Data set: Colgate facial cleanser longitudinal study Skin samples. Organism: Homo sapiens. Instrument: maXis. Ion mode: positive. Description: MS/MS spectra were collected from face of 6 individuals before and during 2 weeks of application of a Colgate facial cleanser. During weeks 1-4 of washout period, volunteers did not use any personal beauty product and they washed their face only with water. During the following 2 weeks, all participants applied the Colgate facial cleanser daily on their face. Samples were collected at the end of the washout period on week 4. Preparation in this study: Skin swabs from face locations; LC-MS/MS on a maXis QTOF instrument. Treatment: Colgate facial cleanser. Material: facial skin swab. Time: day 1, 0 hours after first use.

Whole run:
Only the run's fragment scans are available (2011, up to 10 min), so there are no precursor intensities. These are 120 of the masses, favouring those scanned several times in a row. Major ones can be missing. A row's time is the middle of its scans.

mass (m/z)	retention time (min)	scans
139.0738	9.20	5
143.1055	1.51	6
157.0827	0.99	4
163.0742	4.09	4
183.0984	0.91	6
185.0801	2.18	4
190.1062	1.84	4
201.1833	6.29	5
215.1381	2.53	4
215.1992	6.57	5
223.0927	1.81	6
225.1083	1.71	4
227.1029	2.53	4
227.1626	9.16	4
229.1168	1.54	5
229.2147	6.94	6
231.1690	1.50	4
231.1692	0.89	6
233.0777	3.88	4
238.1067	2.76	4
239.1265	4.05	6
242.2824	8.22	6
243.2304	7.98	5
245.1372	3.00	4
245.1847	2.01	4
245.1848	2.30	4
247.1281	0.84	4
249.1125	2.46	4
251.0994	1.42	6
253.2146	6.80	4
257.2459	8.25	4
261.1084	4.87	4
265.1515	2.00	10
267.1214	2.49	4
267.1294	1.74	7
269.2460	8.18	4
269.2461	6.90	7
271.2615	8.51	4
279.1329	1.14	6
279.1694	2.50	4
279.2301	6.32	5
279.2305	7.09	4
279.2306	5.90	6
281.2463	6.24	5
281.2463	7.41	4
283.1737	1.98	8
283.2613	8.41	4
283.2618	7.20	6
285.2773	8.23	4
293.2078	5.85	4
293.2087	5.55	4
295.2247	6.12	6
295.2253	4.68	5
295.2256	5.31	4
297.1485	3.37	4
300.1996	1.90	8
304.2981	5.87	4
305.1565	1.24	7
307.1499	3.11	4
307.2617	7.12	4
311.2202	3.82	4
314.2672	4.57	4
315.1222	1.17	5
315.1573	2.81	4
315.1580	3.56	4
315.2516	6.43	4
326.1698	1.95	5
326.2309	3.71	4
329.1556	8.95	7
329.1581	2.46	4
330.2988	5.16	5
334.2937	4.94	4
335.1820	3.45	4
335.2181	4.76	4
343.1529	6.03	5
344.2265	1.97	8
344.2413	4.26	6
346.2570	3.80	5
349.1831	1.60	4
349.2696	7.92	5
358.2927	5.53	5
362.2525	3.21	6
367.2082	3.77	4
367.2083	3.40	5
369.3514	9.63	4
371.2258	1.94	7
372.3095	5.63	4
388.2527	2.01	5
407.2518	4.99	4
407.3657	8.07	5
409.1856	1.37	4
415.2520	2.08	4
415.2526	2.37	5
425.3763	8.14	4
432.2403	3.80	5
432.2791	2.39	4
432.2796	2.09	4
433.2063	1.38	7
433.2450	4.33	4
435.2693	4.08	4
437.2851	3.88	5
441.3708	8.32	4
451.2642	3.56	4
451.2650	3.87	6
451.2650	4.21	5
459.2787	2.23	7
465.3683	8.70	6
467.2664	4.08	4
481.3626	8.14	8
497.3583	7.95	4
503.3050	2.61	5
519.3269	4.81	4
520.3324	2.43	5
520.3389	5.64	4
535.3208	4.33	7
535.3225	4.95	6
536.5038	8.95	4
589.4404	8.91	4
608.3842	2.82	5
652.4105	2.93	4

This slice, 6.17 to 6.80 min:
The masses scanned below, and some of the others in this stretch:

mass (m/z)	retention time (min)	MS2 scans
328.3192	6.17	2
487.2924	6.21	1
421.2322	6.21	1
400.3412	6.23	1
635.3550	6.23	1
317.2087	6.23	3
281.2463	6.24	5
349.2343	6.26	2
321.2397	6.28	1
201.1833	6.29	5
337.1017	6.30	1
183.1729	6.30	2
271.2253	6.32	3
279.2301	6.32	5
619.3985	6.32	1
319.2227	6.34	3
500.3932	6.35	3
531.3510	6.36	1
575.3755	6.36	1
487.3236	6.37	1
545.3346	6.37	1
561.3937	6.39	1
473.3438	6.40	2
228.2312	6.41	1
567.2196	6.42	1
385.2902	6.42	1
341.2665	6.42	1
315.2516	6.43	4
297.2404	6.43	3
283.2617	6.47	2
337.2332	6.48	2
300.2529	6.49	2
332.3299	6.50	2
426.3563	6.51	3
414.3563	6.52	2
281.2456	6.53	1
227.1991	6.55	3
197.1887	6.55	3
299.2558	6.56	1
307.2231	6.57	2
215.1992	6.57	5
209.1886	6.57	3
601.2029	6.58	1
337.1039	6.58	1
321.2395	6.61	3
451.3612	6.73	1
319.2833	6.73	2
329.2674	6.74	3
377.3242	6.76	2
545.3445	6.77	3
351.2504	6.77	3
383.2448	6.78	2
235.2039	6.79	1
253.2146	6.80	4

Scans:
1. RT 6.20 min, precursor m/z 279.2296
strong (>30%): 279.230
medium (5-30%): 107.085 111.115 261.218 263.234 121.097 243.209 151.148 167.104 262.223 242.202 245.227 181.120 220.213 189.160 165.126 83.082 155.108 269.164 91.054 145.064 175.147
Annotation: Best ion formula, uncertain: C18H31O2+. A better scan would help confirm this.

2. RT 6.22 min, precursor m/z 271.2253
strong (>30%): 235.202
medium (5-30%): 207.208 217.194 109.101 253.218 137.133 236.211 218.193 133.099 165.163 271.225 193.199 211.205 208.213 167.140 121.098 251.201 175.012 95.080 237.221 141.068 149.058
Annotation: Best ion formula, uncertain: C16H31O3+. (p = 0.83).
Assigned peaks: 271.225: precursor; 235.202: C16H27O+ (loss of 2 H2O); 217.194: C16H25+ (loss of 3 H2O); 211.205: C14H27O+ (loss of C2H4O2); 207.208: C15H27+ (loss of CH2O2 + H2O); 165.163: C12H21+ (loss of C4H10O3); 133.099: C10H13+; 109.101: C8H13+ (loss of C8H18O3)

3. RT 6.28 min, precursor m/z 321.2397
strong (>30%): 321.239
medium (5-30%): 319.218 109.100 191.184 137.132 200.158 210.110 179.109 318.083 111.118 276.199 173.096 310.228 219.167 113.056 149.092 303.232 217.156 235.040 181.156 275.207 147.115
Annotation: Ion formula C20H33O3+; adduct and structure open. A better scan would help confirm this.

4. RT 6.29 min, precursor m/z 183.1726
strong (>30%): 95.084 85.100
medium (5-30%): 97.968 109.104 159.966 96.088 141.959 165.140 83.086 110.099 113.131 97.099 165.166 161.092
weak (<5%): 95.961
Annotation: Best ion formula, uncertain: C12H23O+. A better scan would help confirm this. (p = 0.88).
Assigned peaks: 113.131: C8H17+ (loss of C4H6O); 95.084: C7H11+ (loss of C5H12O); 85.100: C6H13+ (loss of C6H10O); 83.086: C6H11+ (loss of C6H12O)
Chance of each structure: Dodecanoic acid, CCCCCCCCCCCC(=O)O as [M+H-H2O]+: 23%; Geosmin, CC1CCCC2(C)CCCCC12O as [M+H]+: 5%; something else: 72%

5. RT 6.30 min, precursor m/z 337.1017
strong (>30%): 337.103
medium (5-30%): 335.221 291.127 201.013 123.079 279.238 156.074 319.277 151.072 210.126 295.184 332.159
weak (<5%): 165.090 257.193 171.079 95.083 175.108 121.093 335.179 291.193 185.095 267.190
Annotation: Best ion formula, uncertain: C18H18NaO5+. Another ion of the same compound would help confirm this.

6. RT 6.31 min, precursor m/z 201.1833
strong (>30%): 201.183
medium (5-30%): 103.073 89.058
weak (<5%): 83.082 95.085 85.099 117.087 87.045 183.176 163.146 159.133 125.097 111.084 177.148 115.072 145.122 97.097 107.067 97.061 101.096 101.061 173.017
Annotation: Ion formula C12H25O2+; adduct and structure open. A better scan would help confirm this.

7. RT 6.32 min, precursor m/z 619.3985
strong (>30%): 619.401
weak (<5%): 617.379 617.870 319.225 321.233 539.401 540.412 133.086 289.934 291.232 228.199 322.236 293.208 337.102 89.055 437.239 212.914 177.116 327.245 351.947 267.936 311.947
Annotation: Best ion formula, uncertain: C30H60NaO11+. Another ion of the same compound would help confirm this.

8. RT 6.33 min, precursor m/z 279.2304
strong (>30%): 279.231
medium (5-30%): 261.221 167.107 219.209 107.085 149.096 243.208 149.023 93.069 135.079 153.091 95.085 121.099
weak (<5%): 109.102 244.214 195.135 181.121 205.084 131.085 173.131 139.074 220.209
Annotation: Ion formula C18H31O2+; adduct and structure open. (p = 1.00).
Assigned peaks: 279.231: precursor; 261.221: C18H29O+ (loss of H2O); 243.208: C18H27+ (loss of 2 H2O); 219.209: C16H27+ (loss of C2H4O2); 181.121: C11H17O2+ (loss of C7H14); 167.107: C10H15O2+ (loss of C8H16); 153.091: C9H13O2+ (loss of C9H18); 149.096: C10H13O+ (loss of C8H18O); 139.074: C8H11O2+ (loss of C10H20); 135.079: C9H11O+ (loss of C9H20O); 131.085: C10H11+; 121.099: C9H13+ (loss of C9H18O2); 109.102: C8H13+ (loss of C10H18O2); 107.085: C8H11+ (loss of C10H20O2); 95.085: C7H11+ (loss of C11H20O2); 93.069: C7H9+ (loss of C11H22O2)

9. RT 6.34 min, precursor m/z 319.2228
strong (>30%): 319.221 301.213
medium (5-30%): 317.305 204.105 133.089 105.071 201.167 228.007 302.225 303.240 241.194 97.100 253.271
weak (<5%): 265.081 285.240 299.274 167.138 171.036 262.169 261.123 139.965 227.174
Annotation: Best ion formula, uncertain: C18H32NaO3+. A better scan would help confirm this.

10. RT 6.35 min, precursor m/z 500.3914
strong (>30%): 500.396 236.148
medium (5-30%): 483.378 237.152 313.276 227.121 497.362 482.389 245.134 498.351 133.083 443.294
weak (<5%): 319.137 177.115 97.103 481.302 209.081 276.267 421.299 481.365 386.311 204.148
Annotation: Best ion formula, uncertain: C28H54NO6+.

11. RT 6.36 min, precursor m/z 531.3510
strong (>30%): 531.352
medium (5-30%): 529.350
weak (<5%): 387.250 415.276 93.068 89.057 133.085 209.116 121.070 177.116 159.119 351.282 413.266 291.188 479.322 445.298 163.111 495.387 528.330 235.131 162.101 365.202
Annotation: Ion formula C26H52NaO9+; adduct and structure open. Another ion of the same compound would help confirm this.

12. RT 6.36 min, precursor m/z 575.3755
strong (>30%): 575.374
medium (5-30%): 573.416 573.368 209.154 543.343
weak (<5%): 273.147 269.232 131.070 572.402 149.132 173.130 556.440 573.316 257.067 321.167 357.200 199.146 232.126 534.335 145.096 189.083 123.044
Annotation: Ion formula C28H56NaO10+; adduct and structure open. Another ion of the same compound would help confirm this.

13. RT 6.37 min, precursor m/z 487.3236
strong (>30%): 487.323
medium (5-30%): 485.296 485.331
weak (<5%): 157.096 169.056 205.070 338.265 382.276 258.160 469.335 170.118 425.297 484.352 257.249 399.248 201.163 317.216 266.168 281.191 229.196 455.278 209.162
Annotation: Best ion formula, uncertain: C24H48NaO8+. Another ion of the same compound would help confirm this.

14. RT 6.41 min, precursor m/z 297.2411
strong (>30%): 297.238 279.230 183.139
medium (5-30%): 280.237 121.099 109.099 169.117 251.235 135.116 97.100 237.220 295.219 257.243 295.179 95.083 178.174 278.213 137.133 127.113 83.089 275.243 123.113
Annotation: Ion formula C18H33O3+; adduct and structure open. (p = 0.99).
Assigned peaks: 297.238: precursor; 279.230: C18H31O2+ (loss of H2O); 251.235: C17H31O+ (loss of CH2O2); 237.220: C16H29O+ (loss of C2H4O2); 137.133: C10H17+ (loss of C8H16O3); 135.116: C10H15+ (loss of C8H18O3); 97.100: C7H13+

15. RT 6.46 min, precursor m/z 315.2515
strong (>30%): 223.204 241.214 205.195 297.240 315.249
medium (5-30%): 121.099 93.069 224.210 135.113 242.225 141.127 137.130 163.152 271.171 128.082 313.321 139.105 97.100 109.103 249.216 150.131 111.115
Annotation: Likely formula C18H34O4 ([M+H]+, ion C18H35O4+). (p = 0.90). Likely class: Glycerolipids.
Assigned peaks: 315.249: precursor; 297.240: C18H33O3+ (loss of H2O); 241.214: C15H29O2+ (loss of C3H6O2); 223.204: C15H27O+ (loss of C3H8O3); 205.195: C15H25+; 141.127: C9H17O+ (loss of C9H18O3); 111.115: C8H15+; 97.100: C7H13+; 93.069: C7H9+

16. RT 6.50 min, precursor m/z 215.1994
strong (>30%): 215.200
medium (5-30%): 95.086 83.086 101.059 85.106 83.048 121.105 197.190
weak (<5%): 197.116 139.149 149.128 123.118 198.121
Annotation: Ion formula C13H27O2+; adduct and structure open. (p = 0.92).
Assigned peaks: 215.200: precursor; 197.190: C13H25O+ (loss of H2O); 101.059: C5H9O2+ (loss of C8H18); 95.086: C7H11+; 83.086: C6H11+ (loss of C7H16O2); 83.048: C5H7O+
Chance of each structure for C13H26O2 [M+H]+: CAI-1, CCCCCCCCCC(=O)C(O)CC: 12%; 4-(3-hydroxybutyl)-3,3,5-trimethylcyclohexan-1-ol, CC(O)CCC1C(C)CC(O)CC1(C)C: 3%; something else: 85%

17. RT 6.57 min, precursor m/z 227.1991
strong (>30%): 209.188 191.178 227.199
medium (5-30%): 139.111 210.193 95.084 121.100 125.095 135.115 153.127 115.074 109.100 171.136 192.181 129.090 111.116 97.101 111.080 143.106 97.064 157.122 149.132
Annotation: [M+H]+ of C14H26O2; a weak lead is delta-Tetradecalactone, CCCCCCCCCC1CCCC(=O)O1 or something close to it. (p = 0.51). Likely class: Lactones.
Assigned peaks: 227.199: precursor; 209.188: C14H25O+ (loss of H2O); 191.178: C14H23+ (loss of 2 H2O); 171.136: C10H19O2+ (loss of C4H8); 157.122: C9H17O2+ (loss of C5H10); 153.127: C10H17O+ (loss of C4H10O); 149.132: C11H17+; 143.106: C8H15O2+ (loss of C6H12); 139.111: C9H15O+ (loss of C5H12O); 129.090: C7H13O2+ (loss of C7H14); 125.095: C8H13O+ (loss of C6H14O); 121.100: C9H13+; 115.074: C6H11O2+ (loss of C8H16); 111.116: C8H15+ (loss of C6H12O2); 111.080: C7H11O+ (loss of C7H16O); 109.100: C8H13+ (loss of C6H14O2); 97.101: C7H13+ (loss of C7H14O2); 97.064: C6H9O+ (loss of C8H18O); 95.084: C7H11+ (loss of C7H16O2)
Chance of each structure for C14H26O2 [M+H]+: delta-Tetradecalactone, CCCCCCCCCC1CCCC(=O)O1: 36%; gamma-Tetradecalactone, CCCCCCCCCCC1CCC(=O)O1: 7%; 8-heptyloxocan-2-one, CCCCCCCC1CCCCCC(=O)O1: 4%; something else: 53%

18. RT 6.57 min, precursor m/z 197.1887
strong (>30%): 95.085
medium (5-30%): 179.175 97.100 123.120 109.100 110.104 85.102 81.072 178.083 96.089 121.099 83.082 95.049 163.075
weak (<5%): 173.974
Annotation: Ion formula C13H25O+; adduct and structure open. A better scan would help confirm this. (p = 0.98).
Assigned peaks: 109.100: C8H13+ (loss of C5H12O); 97.100: C7H13+ (loss of C6H12O); 95.085: C7H11+ (loss of C6H14O); 85.102: C6H13+ (loss of C7H12O)

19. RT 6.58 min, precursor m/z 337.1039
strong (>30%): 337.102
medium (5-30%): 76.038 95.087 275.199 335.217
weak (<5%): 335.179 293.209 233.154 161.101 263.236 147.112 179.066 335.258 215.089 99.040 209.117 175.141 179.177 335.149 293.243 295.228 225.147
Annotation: By mass alone: 76.038 C2H6NO2+.

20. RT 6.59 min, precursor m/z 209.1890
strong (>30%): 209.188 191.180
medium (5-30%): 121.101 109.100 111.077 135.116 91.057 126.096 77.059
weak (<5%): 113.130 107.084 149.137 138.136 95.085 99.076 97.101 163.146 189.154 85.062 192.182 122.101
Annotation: Elutes with scan 17, and together they fit one molecule, C14H26O2, as [M+H]+ there and [M+H-H2O]+ here. That would make the ion C14H25O+.
Assigned peaks: 209.188: precursor; 191.180: C14H23+ (loss of H2O); 135.116: C10H15+ (loss of C4H10O); 121.101: C9H13+ (loss of C5H12O); 109.100: C8H13+ (loss of C6H12O); 107.084: C8H11+ (loss of C6H14O); 97.101: C7H13+ (loss of C7H12O); 95.085: C7H11+ (loss of C7H14O)

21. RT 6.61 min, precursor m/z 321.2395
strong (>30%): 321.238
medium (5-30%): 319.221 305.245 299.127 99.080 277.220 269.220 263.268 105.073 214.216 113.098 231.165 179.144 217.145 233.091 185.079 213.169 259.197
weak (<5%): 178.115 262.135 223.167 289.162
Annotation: Best ion formula, uncertain: C20H33O3+. A better scan would help confirm this.

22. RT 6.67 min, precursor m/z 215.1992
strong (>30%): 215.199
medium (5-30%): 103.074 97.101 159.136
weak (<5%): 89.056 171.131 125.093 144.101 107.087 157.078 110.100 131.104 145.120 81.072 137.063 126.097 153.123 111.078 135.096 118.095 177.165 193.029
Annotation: Likely formula C13H26O2 ([M+H]+, ion C13H27O2+).

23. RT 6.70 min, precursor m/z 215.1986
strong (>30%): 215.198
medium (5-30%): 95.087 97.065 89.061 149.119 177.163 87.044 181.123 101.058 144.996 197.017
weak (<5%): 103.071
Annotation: Ion formula C13H27O2+; adduct and structure open. A better scan would help confirm this.

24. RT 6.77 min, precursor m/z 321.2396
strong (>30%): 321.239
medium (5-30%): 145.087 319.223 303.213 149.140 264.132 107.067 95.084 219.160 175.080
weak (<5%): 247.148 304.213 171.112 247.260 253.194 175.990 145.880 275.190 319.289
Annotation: Best ion formula, uncertain: C20H33O3+. A better scan would help confirm this.

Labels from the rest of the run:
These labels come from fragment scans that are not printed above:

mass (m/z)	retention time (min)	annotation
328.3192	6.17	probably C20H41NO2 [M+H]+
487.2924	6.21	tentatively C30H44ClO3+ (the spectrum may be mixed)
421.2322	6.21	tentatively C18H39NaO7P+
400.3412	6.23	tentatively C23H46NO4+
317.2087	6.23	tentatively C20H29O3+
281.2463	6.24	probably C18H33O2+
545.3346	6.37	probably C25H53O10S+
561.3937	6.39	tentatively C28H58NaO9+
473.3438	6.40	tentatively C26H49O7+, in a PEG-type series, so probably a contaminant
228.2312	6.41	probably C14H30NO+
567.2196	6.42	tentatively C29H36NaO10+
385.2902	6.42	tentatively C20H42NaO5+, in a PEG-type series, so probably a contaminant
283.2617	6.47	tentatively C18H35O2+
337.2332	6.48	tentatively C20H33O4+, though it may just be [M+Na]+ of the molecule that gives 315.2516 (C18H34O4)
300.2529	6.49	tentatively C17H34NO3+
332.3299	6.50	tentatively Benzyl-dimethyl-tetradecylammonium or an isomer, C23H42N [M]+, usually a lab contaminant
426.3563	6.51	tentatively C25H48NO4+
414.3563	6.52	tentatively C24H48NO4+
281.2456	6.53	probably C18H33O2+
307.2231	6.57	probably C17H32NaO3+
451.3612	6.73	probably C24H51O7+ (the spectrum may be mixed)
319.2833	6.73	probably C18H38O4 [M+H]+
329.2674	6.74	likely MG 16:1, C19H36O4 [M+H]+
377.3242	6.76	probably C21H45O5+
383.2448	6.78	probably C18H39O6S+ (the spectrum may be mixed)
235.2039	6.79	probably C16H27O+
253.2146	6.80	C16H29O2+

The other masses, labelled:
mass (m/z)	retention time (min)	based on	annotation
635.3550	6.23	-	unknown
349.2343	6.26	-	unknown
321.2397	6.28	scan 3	probably C20H33O3+
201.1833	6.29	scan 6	probably C12H25O2+
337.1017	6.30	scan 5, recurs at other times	tentatively C18H18NaO5+ (perhaps background, or a peak's tail)
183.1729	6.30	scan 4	tentatively C12H23O+
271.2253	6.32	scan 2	tentatively C16H31O3+
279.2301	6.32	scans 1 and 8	tentatively C18H31O2+
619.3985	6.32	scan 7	tentatively C30H60NaO11+
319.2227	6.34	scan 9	tentatively C18H32NaO3+
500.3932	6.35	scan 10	tentatively C28H54NO6+
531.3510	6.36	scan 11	probably C26H52NaO9+
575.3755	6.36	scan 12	probably C28H56NaO10+
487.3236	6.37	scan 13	tentatively C24H48NaO8+
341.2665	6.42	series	probably a PEG-type polymer or detergent, one of a series 44.026 Da apart in neutral mass
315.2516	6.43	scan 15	probably C18H34O4 [M+H]+
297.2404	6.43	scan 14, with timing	probably [M+H-H2O]+ of the molecule that gives 315.2516 (C18H34O4)
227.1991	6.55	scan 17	tentatively delta-Tetradecalactone or an isomer, C14H26O2 [M+H]+
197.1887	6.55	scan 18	probably C13H25O+
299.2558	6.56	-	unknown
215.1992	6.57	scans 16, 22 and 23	probably C13H26O2 [M+H]+
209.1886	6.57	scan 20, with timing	probably [M+H-H2O]+ of the molecule that gives 227.1991 (tentatively delta-Tetradecalactone or an isomer)
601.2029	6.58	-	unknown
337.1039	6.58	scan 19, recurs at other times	unknown (perhaps background, or a peak's tail)
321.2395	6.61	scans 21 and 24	tentatively C20H33O3+
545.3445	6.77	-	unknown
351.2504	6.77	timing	probably [M+Na]+ of the molecule that gives 329.2674 (likely MG 16:1)

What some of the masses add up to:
- At 6.43 min, 2 masses probably come from one molecule, C18H34O4: 315.2516 [M+H]+ and 297.2404 [M+H-H2O]+.
- At 6.55 min, 2 masses probably come from one molecule, tentatively delta-Tetradecalactone or an isomer (C14H26O2): 227.1991 [M+H]+ and 209.1886 [M+H-H2O]+.
- At 6.74 min, 2 masses probably come from one molecule, likely MG 16:1 (C19H36O4): 329.2674 [M+H]+ and 351.2504 [M+Na]+.